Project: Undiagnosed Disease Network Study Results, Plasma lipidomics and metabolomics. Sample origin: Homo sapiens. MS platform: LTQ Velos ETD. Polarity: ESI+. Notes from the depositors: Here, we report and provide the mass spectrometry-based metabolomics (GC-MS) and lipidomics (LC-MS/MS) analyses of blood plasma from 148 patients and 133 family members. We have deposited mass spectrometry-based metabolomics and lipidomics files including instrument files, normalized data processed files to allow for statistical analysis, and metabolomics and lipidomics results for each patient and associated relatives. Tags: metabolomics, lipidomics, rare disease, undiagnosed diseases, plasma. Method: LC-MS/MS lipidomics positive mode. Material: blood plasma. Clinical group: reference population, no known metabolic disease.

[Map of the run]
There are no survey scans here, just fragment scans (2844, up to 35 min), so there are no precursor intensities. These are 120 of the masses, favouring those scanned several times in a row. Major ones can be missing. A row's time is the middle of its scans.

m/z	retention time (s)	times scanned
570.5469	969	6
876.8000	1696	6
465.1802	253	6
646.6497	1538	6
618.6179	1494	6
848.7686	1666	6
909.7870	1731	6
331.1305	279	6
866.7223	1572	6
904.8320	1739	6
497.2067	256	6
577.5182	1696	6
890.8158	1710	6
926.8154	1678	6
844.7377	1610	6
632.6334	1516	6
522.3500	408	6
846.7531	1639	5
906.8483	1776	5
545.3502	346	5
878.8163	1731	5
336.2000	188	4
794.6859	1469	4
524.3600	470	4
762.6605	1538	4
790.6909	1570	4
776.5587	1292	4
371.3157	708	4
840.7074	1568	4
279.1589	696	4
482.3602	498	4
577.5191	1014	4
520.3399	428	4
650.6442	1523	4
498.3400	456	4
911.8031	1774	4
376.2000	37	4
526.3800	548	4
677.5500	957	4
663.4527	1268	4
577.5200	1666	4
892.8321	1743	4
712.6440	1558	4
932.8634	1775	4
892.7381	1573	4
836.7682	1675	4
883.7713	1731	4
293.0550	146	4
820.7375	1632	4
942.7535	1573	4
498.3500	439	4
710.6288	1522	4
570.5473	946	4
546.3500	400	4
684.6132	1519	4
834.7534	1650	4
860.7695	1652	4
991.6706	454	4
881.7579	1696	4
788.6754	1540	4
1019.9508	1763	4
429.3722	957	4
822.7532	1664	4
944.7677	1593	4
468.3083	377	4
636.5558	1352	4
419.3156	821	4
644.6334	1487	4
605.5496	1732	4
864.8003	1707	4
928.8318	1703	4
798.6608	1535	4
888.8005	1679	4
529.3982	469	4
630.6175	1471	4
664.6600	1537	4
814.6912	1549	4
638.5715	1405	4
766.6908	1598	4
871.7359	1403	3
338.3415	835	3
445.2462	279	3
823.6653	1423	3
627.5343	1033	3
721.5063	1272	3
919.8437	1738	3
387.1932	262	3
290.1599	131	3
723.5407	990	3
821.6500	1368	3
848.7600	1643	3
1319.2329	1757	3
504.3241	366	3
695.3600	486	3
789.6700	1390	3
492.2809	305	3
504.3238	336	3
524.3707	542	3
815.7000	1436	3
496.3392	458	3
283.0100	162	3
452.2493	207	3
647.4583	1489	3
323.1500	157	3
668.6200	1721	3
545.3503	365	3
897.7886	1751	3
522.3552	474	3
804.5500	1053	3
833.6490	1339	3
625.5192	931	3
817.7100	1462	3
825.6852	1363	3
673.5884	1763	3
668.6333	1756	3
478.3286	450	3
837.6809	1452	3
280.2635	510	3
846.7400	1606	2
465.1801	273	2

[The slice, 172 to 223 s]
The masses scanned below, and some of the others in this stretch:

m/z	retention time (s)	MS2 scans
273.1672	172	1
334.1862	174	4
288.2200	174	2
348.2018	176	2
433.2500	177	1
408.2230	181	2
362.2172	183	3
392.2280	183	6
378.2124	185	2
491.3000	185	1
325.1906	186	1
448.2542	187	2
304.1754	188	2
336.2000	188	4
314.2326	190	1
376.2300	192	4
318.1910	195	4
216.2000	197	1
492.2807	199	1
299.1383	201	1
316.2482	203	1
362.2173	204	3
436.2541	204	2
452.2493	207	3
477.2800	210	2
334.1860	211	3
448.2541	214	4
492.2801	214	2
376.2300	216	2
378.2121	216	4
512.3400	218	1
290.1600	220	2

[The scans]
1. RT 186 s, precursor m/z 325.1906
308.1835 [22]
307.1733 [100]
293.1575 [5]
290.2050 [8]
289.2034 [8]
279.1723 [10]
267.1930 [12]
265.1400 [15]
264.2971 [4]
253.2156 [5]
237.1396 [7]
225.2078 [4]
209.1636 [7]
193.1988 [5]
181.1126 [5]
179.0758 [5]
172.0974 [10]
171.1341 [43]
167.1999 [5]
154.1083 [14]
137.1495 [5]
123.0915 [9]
Ion formula probably C20H25N2O2+. Much of the strong signal is not assigned to this ion.

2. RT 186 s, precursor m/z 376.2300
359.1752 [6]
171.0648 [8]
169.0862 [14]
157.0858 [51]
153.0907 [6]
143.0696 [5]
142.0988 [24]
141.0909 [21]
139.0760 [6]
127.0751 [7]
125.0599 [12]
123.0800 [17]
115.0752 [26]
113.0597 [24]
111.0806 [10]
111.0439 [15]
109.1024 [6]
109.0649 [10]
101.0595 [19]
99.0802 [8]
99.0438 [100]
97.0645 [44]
Low-mass fragments fit 157.0858 C8H13O3+, 141.0909 C8H13O2+, 115.0752 C6H11O2+, 113.0597 C6H9O2+, 111.0439 C6H7O2+. Tentative formulas, best first: C16H35NNaO7+ 0.79. Top candidate: [M+Na]+ of C16H35NO7. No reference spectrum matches.

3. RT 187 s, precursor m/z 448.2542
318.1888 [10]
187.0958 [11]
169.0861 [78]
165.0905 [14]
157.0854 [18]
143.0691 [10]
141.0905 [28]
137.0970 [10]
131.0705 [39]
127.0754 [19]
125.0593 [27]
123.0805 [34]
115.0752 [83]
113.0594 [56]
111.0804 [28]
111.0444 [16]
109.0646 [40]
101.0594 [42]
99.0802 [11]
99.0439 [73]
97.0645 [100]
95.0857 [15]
Ion formula probably C21H38NO9+. Confidence 0.59.

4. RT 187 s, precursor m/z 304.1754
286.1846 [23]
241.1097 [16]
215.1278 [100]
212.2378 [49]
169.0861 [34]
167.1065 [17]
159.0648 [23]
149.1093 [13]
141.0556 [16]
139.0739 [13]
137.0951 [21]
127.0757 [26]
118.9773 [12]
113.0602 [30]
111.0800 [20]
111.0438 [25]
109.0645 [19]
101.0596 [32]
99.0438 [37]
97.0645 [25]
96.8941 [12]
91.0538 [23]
Likely formula C14H22O6 ([M+NH4]+, ion C14H26NO6+). Confidence 0.76.

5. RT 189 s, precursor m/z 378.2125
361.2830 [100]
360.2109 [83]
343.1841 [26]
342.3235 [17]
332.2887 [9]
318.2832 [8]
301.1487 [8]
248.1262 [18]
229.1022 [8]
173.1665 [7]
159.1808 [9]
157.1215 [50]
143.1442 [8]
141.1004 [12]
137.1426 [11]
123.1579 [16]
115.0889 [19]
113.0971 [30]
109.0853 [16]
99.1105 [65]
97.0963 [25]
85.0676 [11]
Ion formula probably C17H32NO8+. A better scan would help confirm this. Much of the strong signal is not assigned to this ion.

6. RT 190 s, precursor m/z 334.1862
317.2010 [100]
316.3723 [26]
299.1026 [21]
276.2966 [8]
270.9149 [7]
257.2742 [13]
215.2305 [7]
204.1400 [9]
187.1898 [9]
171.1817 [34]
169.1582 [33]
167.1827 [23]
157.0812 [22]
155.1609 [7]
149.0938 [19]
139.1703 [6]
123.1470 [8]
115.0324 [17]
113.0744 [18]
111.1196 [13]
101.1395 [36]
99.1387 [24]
Composition C15H28NO7+; not identified further. A better scan would help confirm this. Much of the strong signal is not assigned to this ion.

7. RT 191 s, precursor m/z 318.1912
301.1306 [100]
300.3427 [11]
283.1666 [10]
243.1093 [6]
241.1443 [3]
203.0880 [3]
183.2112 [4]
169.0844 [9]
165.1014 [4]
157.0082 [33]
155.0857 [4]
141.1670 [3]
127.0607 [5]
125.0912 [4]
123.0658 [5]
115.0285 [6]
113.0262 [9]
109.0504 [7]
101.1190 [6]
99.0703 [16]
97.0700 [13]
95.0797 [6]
Composition C15H28NO6+; not identified further. A better scan would help confirm this. Much of the strong signal is not assigned to this ion.

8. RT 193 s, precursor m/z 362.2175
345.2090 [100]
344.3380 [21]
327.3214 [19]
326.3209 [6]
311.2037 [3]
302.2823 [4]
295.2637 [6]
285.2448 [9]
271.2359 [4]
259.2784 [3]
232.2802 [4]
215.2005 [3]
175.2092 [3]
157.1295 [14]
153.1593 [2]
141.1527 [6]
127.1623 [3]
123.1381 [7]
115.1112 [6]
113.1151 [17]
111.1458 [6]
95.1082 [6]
Composition C17H32NO7+; not identified further. A better scan would help confirm this. Much of the strong signal is not assigned to this ion.

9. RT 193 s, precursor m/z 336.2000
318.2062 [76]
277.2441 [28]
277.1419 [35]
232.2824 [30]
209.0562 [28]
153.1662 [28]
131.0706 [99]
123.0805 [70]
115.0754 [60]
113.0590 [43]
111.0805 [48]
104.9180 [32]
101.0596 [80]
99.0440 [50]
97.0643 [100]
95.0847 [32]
Ion formula probably C15H30NO7+. Another ion of the same compound would help confirm this. Confidence 0.68.

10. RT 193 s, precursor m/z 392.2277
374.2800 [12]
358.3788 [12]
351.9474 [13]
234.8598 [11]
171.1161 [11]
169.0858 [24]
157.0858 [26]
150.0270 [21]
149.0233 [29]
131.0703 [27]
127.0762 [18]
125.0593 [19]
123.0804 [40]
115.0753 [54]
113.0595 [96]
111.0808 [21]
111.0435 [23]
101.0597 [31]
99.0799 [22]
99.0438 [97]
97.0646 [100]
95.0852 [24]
Ion formula probably C18H34NO8+. Confidence 0.64.

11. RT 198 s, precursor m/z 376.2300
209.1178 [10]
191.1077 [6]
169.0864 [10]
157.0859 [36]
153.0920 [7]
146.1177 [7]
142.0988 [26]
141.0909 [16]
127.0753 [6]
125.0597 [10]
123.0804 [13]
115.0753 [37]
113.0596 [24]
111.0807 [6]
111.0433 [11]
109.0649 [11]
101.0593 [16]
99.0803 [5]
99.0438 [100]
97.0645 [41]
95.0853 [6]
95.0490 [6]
Low-mass fragments fit 157.0859 C8H13O3+, 141.0909 C8H13O2+, 123.0804 C8H11O+, 115.0753 C6H11O2+, 113.0596 C6H9O2+. Tentative formulas, best first: C16H35NNaO7+ 0.82. Top candidate: [M+Na]+ of C16H35NO7. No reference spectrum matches.

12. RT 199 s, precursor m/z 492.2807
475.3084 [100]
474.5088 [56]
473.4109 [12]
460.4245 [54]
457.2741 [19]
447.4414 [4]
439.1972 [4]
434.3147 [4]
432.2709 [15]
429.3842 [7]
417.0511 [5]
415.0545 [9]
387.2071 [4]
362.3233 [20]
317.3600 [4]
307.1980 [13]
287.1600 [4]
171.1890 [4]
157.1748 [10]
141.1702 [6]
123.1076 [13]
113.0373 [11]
Composition C23H42NO10+; not identified further. A better scan would help confirm this. Much of the strong signal is not assigned to this ion.

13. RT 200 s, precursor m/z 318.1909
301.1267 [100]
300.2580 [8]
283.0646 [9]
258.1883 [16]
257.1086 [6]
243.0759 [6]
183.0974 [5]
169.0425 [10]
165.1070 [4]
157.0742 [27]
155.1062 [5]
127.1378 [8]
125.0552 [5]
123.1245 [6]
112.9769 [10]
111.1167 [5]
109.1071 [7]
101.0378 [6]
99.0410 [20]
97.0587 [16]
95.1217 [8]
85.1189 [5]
Composition C15H28NO6+; not identified further. A better scan would help confirm this. Much of the strong signal is not assigned to this ion.

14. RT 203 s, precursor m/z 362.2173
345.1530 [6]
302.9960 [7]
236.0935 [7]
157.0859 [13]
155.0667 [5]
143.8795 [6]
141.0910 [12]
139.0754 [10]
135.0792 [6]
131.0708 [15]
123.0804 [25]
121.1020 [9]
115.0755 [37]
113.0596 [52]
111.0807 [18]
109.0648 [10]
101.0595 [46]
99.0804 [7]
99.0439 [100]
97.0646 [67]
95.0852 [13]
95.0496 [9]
Likely formula C17H28O7 ([M+NH4]+, ion C17H32NO7+). Confidence 0.79.

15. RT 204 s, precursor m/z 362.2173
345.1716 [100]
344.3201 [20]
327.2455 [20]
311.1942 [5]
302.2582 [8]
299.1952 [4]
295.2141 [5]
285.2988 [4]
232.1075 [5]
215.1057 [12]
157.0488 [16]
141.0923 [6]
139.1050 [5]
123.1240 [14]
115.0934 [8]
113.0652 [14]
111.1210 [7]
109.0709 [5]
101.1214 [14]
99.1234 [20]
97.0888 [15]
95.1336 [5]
Composition C17H32NO7+; not identified further. A better scan would help confirm this. Much of the strong signal is not assigned to this ion.

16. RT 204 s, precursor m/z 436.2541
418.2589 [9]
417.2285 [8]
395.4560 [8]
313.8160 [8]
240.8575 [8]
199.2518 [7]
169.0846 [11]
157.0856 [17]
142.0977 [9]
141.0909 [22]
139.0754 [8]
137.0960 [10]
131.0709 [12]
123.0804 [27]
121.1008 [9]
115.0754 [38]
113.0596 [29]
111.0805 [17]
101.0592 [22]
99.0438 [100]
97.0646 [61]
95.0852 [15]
Likely formula C20H34O9 ([M+NH4]+, ion C20H38NO9+). A better scan would help confirm this. Confidence 0.80.

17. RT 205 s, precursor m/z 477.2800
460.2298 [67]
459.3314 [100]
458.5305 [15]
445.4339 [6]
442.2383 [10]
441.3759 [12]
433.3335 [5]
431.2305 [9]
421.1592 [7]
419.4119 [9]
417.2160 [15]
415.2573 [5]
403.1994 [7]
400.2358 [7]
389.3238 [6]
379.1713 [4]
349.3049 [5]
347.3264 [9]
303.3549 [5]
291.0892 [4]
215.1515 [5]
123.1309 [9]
Ion formula probably C22H41N2O9+. Another ion of the same compound would help confirm this. Much of the strong signal is not assigned to this ion.

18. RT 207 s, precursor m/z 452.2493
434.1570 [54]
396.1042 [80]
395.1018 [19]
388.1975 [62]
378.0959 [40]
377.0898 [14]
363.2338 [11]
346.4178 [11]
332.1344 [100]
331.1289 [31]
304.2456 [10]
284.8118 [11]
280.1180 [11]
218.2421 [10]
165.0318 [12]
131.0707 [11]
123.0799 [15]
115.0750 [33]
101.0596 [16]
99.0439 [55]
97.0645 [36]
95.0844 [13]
Low-mass fragments fit 131.0707 C6H11O3+, 101.0596 C5H9O2+. Formula: undetermined. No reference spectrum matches.

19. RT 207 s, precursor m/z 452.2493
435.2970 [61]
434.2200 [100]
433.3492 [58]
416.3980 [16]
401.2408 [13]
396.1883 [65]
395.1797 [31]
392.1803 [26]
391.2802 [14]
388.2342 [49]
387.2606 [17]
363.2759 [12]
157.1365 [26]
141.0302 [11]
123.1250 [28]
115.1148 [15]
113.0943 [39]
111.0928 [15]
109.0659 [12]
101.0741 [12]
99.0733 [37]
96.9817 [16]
Mass differences fit C4H8 to 396.1883, CH2O2 + H2O to 388.2342. Formula: undetermined. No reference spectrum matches.

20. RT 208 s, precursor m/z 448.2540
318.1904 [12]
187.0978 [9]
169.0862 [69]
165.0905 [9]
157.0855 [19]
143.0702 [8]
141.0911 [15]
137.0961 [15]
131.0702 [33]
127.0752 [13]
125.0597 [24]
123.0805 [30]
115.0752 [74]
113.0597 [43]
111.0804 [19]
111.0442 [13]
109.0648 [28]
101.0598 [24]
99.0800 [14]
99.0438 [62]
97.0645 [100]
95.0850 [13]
Ion formula probably C21H38NO9+. Confidence 0.59.

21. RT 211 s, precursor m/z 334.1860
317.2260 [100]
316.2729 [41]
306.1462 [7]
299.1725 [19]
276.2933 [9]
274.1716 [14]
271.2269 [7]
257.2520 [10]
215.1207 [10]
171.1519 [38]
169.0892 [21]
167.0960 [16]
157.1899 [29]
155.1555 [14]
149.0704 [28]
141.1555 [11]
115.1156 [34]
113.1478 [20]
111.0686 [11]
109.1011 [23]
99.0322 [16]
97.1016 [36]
Composition C15H28NO7+; not identified further. A better scan would help confirm this. Much of the strong signal is not assigned to this ion.

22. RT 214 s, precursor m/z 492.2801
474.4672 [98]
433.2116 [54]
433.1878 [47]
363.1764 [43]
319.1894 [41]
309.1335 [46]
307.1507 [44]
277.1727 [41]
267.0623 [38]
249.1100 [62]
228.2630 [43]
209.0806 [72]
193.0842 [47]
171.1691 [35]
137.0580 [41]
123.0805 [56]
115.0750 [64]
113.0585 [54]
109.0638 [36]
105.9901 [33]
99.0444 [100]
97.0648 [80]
Composition C23H42NO10+; not identified further. A better scan would help confirm this.

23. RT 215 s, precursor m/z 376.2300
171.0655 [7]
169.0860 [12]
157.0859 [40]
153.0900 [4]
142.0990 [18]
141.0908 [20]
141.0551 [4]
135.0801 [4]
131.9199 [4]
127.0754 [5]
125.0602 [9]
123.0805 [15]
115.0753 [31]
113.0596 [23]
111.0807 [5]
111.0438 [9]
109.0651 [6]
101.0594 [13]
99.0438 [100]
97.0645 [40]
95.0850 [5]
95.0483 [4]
Low-mass fragments fit 157.0859 C8H13O3+, 125.0602 C7H9O2+, 123.0805 C8H11O+, 115.0753 C6H11O2+, 113.0596 C6H9O2+. Tentative formulas, best first: C16H35NNaO7+ 0.80. Top candidate: [M+Na]+ of C16H35NO7. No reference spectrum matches.

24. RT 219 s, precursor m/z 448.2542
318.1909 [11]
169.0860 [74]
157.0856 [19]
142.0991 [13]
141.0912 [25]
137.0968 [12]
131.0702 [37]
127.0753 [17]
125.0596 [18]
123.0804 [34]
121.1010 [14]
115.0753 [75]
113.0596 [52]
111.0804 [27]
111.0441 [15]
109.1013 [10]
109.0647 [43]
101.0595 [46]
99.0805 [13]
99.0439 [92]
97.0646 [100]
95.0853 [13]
Ion formula probably C21H38NO9+. Confidence 0.59.

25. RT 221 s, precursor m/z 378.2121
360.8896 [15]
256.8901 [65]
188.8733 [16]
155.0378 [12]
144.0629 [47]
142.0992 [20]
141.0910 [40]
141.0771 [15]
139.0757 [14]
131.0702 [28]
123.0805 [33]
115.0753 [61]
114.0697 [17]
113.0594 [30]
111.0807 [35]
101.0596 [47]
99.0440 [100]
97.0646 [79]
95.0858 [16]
Ion formula probably C17H32NO8+. This spectrum alone may not be enough to confirm it. Confidence 0.61.

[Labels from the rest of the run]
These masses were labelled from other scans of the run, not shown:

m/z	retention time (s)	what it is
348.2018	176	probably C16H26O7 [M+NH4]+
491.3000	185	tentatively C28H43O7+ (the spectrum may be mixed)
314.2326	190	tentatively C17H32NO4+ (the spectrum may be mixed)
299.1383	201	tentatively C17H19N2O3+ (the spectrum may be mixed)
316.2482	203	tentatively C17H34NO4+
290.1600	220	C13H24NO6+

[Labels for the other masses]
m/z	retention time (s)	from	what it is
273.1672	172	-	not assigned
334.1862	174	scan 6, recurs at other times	probably C15H28NO7+ (the spectrum may be mixed) (perhaps background, or a peak's tail)
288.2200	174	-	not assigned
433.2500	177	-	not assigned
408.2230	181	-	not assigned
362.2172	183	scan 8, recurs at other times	probably C17H32NO7+ (the spectrum may be mixed) (perhaps background, or a peak's tail)
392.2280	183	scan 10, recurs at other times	tentatively C18H34NO8+ (perhaps background, or a peak's tail)
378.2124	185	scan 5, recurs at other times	tentatively C17H32NO8+ (the spectrum may be mixed) (perhaps background, or a peak's tail)
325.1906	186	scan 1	tentatively C20H25N2O2+ (the spectrum may be mixed)
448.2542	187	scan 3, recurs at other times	tentatively C21H38NO9+ (perhaps background, or a peak's tail)
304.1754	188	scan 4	probably C14H22O6 [M+NH4]+
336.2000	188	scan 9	tentatively C15H30NO7+
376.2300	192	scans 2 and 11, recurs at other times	not assigned (perhaps background, or a peak's tail)
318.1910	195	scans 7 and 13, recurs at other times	probably C15H28NO6+ (the spectrum may be mixed) (perhaps background, or a peak's tail)
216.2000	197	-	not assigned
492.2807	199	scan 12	probably C23H42NO10+ (the spectrum may be mixed)
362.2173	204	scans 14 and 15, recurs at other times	probably C17H28O7 [M+NH4]+ (perhaps background, or a peak's tail)
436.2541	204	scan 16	probably C20H34O9 [M+NH4]+
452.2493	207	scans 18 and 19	not assigned
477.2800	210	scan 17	tentatively C22H41N2O9+ (the spectrum may be mixed)
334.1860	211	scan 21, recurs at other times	probably C15H28NO7+ (the spectrum may be mixed) (perhaps background, or a peak's tail)
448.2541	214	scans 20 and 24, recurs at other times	tentatively C21H38NO9+ (perhaps background, or a peak's tail)
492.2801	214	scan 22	probably C23H42NO10+
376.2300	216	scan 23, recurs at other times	not assigned (perhaps background, or a peak's tail)
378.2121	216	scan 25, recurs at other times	tentatively C17H32NO8+ (perhaps background, or a peak's tail)
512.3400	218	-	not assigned